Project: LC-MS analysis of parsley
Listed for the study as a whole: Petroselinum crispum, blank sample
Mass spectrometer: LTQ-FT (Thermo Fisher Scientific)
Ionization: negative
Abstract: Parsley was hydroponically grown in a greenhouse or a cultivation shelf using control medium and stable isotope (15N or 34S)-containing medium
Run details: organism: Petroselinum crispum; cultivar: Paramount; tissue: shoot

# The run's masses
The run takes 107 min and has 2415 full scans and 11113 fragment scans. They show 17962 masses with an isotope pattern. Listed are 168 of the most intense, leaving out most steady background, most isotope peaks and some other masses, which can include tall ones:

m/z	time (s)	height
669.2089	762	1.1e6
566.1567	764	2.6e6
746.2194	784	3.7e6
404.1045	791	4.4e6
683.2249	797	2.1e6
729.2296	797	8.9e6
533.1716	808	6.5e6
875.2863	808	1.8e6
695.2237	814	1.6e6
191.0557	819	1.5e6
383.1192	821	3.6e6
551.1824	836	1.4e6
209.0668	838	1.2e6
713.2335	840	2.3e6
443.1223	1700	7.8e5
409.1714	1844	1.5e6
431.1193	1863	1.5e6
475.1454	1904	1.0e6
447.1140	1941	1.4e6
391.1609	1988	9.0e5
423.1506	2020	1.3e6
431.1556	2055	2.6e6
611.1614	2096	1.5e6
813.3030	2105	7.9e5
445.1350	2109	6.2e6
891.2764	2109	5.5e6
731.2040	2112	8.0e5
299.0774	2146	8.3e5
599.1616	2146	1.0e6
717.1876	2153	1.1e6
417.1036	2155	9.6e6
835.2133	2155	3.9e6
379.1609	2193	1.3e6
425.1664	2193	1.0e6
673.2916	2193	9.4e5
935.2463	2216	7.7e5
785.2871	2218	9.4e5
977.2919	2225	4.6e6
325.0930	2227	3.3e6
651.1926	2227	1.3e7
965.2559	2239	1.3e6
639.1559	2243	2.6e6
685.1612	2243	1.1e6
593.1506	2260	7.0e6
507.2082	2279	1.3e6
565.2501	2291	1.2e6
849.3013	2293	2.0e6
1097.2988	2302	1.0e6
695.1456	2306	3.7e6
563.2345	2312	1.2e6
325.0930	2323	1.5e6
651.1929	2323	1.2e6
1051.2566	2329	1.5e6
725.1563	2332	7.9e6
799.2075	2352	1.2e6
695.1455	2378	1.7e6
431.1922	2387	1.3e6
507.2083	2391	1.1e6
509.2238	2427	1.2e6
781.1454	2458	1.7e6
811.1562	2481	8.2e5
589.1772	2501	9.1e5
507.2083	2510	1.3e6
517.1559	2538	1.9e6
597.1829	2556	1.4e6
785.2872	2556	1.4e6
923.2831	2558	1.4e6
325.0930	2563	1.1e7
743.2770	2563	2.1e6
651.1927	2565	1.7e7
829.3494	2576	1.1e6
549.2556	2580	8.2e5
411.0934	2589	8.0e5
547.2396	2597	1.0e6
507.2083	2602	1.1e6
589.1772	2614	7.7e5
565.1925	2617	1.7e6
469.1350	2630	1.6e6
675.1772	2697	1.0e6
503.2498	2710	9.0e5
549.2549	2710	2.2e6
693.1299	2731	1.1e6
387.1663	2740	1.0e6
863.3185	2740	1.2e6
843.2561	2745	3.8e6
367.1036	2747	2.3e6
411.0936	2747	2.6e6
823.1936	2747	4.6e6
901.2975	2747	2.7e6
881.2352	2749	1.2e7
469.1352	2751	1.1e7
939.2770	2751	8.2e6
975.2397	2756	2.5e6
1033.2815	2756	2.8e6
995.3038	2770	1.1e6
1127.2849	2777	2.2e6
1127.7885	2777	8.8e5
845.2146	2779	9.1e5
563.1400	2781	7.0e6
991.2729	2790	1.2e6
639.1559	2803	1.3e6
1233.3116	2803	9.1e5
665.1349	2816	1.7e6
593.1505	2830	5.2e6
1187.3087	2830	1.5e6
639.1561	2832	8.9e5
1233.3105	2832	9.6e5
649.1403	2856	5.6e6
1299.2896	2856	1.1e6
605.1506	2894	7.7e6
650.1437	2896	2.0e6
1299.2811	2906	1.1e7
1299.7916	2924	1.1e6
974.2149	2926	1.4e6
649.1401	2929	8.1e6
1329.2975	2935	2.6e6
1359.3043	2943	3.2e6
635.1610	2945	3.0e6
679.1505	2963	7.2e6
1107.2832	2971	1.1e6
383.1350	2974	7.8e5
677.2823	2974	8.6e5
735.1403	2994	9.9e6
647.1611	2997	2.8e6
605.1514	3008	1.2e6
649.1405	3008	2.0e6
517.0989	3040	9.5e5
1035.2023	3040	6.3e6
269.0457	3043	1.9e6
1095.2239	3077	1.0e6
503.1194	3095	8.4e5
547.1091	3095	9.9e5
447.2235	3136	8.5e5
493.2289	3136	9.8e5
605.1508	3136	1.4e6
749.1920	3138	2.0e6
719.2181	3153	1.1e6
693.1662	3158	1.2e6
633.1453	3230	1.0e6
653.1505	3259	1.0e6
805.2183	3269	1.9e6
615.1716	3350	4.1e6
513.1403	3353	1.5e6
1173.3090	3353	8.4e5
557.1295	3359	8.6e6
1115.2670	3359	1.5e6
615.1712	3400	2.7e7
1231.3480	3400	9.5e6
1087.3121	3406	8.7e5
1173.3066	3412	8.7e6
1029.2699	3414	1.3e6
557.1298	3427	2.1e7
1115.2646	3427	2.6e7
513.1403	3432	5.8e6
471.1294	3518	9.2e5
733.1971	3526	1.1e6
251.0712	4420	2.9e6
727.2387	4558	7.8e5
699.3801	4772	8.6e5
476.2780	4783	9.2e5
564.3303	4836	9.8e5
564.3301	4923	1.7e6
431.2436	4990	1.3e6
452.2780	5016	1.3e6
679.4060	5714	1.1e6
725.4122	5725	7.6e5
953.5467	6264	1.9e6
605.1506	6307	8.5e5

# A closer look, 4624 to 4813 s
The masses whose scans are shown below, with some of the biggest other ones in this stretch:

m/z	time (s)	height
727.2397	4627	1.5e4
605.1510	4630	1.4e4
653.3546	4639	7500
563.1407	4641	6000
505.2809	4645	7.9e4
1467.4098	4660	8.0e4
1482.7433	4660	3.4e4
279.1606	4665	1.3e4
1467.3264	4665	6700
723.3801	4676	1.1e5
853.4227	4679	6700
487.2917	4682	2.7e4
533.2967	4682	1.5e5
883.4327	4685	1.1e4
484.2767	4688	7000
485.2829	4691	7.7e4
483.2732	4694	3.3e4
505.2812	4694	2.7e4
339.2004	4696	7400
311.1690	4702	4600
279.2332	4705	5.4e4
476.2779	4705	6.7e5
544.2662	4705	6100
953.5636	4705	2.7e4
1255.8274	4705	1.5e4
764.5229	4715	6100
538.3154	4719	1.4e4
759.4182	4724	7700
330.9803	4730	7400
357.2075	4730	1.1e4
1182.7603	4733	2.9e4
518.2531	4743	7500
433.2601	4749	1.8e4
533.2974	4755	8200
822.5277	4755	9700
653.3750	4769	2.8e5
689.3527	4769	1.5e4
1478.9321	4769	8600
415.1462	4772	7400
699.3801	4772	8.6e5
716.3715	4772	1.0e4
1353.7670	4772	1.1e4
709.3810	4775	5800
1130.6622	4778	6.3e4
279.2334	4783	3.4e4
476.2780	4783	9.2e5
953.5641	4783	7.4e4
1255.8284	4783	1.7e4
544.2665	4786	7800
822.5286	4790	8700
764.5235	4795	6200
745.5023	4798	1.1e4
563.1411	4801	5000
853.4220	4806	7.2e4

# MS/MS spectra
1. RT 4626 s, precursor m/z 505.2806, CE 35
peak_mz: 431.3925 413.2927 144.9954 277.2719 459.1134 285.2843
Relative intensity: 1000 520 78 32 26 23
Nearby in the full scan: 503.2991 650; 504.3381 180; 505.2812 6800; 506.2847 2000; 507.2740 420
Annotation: Best ion formula, uncertain: C28H41O8-. Much of the strong signal is not assigned to this ion.

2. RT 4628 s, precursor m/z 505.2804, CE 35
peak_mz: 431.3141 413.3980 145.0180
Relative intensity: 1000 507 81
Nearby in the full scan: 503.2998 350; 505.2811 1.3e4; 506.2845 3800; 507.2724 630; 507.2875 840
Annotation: Best ion formula, uncertain: C28H41O8-. A better scan would help confirm this. Much of the strong signal is not assigned to this ion.

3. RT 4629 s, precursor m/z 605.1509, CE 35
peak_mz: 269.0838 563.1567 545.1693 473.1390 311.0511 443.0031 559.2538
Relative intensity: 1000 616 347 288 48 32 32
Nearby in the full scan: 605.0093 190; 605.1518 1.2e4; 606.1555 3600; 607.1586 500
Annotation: Best ion formula, uncertain: C28H29O15-. A better scan would help confirm this.

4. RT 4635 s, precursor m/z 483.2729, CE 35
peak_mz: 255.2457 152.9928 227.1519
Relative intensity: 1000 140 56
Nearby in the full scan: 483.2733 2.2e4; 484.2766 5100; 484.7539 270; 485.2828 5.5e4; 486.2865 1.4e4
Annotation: Best ion formula, uncertain: C22H44O9P-. Much of the strong signal is not assigned to this ion.

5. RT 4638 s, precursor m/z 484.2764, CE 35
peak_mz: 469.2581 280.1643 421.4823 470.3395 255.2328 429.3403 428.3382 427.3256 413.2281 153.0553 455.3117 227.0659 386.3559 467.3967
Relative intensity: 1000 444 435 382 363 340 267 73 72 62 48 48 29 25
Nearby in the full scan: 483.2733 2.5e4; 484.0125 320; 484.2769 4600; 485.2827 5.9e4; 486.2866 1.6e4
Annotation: Best ion formula, uncertain: C22H44O9P-. The selected precursor is its M+1 isotope peak.

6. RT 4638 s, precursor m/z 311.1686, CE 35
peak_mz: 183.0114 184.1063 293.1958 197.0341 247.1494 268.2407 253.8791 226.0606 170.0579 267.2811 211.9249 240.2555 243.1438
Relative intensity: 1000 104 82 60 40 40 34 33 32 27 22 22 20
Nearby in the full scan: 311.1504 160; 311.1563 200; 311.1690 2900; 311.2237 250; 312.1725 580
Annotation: Formula candidates: C17H27O3S- 0.09. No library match.

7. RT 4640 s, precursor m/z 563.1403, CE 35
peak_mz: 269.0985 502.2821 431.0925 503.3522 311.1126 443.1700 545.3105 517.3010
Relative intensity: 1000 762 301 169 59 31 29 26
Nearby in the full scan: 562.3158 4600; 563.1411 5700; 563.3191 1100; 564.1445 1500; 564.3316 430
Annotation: Best ion formula, uncertain: C26H27O14-. Much of the strong signal is not assigned to this ion.

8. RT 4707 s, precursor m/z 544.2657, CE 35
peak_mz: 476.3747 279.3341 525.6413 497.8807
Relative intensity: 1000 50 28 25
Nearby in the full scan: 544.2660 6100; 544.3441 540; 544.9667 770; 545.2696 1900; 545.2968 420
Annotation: Best ion formula, uncertain: C24H44NNaO9P-. This ion alone may not settle the call. Much of the strong signal is not assigned to this ion.

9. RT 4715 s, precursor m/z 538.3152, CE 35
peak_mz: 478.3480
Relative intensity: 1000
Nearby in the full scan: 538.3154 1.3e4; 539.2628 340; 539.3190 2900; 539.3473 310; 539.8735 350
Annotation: Best ion formula, uncertain: C25H49NO9P-. A better scan would help confirm this. Much of the strong signal is not assigned to this ion.

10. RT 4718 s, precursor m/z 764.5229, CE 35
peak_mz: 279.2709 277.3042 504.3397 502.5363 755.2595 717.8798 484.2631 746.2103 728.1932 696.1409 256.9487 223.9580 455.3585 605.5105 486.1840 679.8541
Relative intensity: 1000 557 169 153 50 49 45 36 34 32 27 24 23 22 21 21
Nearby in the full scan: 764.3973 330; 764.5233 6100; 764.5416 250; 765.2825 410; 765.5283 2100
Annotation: Best ion formula, uncertain: C43H75NO8P-. A better scan would help confirm this.

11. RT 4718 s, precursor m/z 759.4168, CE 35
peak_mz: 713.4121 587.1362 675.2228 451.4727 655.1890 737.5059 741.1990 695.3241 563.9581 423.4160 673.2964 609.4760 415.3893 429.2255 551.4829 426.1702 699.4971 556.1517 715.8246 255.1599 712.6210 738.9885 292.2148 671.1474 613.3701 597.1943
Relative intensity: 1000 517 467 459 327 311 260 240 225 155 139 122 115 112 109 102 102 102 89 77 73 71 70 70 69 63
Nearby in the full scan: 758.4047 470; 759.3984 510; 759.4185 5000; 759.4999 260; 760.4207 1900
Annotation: Best ion formula, uncertain: C38H63O15-. Much of the strong signal is not assigned to this ion.

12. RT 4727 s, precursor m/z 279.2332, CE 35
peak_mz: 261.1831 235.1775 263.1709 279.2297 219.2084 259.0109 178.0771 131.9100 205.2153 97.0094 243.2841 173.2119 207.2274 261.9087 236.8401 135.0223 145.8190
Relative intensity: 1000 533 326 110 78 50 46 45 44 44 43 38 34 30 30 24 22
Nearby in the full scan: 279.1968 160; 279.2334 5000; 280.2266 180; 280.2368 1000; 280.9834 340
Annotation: Best ion formula, uncertain: C18H31O2-. A better scan would help confirm this. Much of the strong signal is not assigned to this ion.

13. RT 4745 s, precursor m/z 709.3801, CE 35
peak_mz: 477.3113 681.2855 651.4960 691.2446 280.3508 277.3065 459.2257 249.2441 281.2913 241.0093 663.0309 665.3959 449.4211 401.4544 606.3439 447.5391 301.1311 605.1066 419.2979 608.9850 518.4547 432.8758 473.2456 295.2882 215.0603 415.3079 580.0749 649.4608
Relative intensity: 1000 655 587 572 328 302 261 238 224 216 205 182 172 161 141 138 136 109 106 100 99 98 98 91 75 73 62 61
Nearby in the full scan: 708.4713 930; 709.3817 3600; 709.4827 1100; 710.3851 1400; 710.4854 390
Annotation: Best ion formula, uncertain: C37H57O13-. Much of the strong signal is not assigned to this ion.

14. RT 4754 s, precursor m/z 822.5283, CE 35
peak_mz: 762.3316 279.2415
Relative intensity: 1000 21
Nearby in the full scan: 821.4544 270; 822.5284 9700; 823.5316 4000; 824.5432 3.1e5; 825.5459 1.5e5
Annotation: Best ion formula, uncertain: C45H77NO10P-. Much of the strong signal is not assigned to this ion.

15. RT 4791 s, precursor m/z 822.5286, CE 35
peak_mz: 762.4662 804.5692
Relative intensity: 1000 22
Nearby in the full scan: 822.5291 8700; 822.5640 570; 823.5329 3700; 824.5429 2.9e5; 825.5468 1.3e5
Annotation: Best ion formula, uncertain: C45H77NO10P-.

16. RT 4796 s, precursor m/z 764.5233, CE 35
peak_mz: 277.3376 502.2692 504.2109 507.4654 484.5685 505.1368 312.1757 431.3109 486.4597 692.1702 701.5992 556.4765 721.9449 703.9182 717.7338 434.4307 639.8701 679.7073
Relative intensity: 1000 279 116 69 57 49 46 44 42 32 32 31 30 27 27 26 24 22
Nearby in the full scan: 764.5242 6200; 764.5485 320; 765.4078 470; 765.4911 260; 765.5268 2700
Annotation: Best ion formula, uncertain: C43H75NO8P-. This ion alone may not settle the call. Much of the strong signal is not assigned to this ion.

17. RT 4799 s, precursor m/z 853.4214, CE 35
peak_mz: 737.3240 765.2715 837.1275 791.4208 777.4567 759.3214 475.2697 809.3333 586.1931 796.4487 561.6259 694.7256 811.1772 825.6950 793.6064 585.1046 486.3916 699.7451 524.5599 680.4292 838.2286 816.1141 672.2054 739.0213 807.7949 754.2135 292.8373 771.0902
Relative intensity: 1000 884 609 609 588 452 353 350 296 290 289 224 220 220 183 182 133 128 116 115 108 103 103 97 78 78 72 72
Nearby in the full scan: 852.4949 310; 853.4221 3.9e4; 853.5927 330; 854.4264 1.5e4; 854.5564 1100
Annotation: Best ion formula, uncertain: C43H65O17-. Much of the strong signal is not assigned to this ion.

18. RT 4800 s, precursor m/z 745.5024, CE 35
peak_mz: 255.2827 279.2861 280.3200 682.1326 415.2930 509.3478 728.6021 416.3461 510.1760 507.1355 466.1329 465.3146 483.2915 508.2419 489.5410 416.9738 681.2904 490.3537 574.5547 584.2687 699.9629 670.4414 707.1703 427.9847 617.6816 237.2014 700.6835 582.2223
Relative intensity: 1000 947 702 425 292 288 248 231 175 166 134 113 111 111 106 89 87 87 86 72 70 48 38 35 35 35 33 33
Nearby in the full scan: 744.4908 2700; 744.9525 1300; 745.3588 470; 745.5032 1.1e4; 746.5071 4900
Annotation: Best ion formula, uncertain: C40H74O10P-. Much of the strong signal is not assigned to this ion.

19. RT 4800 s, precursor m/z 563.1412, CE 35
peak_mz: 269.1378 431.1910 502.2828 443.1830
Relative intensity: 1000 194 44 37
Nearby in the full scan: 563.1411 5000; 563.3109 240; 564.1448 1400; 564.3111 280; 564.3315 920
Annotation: Best ion formula, uncertain: C26H27O14-. A better scan would help confirm this.

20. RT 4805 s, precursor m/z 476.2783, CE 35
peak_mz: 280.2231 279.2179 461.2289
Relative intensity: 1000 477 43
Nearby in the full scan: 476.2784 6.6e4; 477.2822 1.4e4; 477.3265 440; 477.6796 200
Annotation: Best ion formula, uncertain: C23H43NO7P-. A better scan would help confirm this.

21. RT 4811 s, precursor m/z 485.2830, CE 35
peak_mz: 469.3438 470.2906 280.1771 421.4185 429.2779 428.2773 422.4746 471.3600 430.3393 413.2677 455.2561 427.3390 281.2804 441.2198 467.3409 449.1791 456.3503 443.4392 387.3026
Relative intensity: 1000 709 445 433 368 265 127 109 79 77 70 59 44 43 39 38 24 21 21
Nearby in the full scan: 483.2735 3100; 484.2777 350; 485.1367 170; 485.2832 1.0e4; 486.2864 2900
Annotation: Best ion formula, uncertain: C29H42O4P-. A better scan would help confirm this. Much of the strong signal is not assigned to this ion.

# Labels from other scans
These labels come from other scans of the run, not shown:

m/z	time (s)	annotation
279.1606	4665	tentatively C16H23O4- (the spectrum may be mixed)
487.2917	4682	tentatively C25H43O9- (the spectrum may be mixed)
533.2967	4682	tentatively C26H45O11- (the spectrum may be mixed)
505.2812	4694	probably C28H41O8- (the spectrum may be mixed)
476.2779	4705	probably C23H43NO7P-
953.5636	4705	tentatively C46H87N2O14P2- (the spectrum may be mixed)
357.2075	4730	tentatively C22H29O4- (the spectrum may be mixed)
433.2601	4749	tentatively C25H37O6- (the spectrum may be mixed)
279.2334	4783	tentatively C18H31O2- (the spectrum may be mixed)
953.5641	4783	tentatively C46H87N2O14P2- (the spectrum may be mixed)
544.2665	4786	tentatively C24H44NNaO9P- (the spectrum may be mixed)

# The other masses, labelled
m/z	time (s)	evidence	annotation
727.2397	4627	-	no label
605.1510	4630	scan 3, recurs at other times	tentatively C28H29O15- (perhaps background, or a peak's tail)
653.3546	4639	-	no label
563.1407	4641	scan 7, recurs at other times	tentatively C26H27O14- (the spectrum may be mixed) (perhaps background, or a peak's tail)
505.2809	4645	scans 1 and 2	tentatively C28H41O8- (the spectrum may be mixed)
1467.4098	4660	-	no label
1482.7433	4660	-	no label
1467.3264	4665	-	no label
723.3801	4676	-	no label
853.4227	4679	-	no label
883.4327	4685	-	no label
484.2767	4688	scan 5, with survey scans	probably an isotope peak of 483.2732
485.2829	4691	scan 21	tentatively C29H42O4P- (the spectrum may be mixed)
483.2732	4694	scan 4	tentatively C22H44O9P- (the spectrum may be mixed)
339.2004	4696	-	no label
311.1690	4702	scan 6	no label
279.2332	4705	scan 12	tentatively C18H31O2- (the spectrum may be mixed)
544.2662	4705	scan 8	tentatively C24H44NNaO9P- (the spectrum may be mixed)
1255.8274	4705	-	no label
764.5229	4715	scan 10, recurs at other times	tentatively C43H75NO8P- (perhaps background, or a peak's tail)
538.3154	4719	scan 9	tentatively C25H49NO9P- (the spectrum may be mixed)
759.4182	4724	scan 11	tentatively C38H63O15- (the spectrum may be mixed)
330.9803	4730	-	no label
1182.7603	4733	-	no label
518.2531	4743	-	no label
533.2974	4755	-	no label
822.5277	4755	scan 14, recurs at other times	tentatively C45H77NO10P- (the spectrum may be mixed) (perhaps background, or a peak's tail)
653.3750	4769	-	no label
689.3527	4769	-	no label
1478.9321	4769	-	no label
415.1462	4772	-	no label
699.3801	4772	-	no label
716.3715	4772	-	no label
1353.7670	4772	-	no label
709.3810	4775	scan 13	tentatively C37H57O13- (the spectrum may be mixed)
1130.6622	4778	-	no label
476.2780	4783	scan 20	tentatively C23H43NO7P-
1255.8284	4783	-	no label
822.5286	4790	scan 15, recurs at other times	tentatively C45H77NO10P- (perhaps background, or a peak's tail)
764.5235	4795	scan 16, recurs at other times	tentatively C43H75NO8P- (the spectrum may be mixed) (perhaps background, or a peak's tail)
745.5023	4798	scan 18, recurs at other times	tentatively C40H74O10P- (the spectrum may be mixed) (perhaps background, or a peak's tail)
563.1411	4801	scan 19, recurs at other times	tentatively C26H27O14- (perhaps background, or a peak's tail)
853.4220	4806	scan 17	tentatively C43H65O17- (the spectrum may be mixed)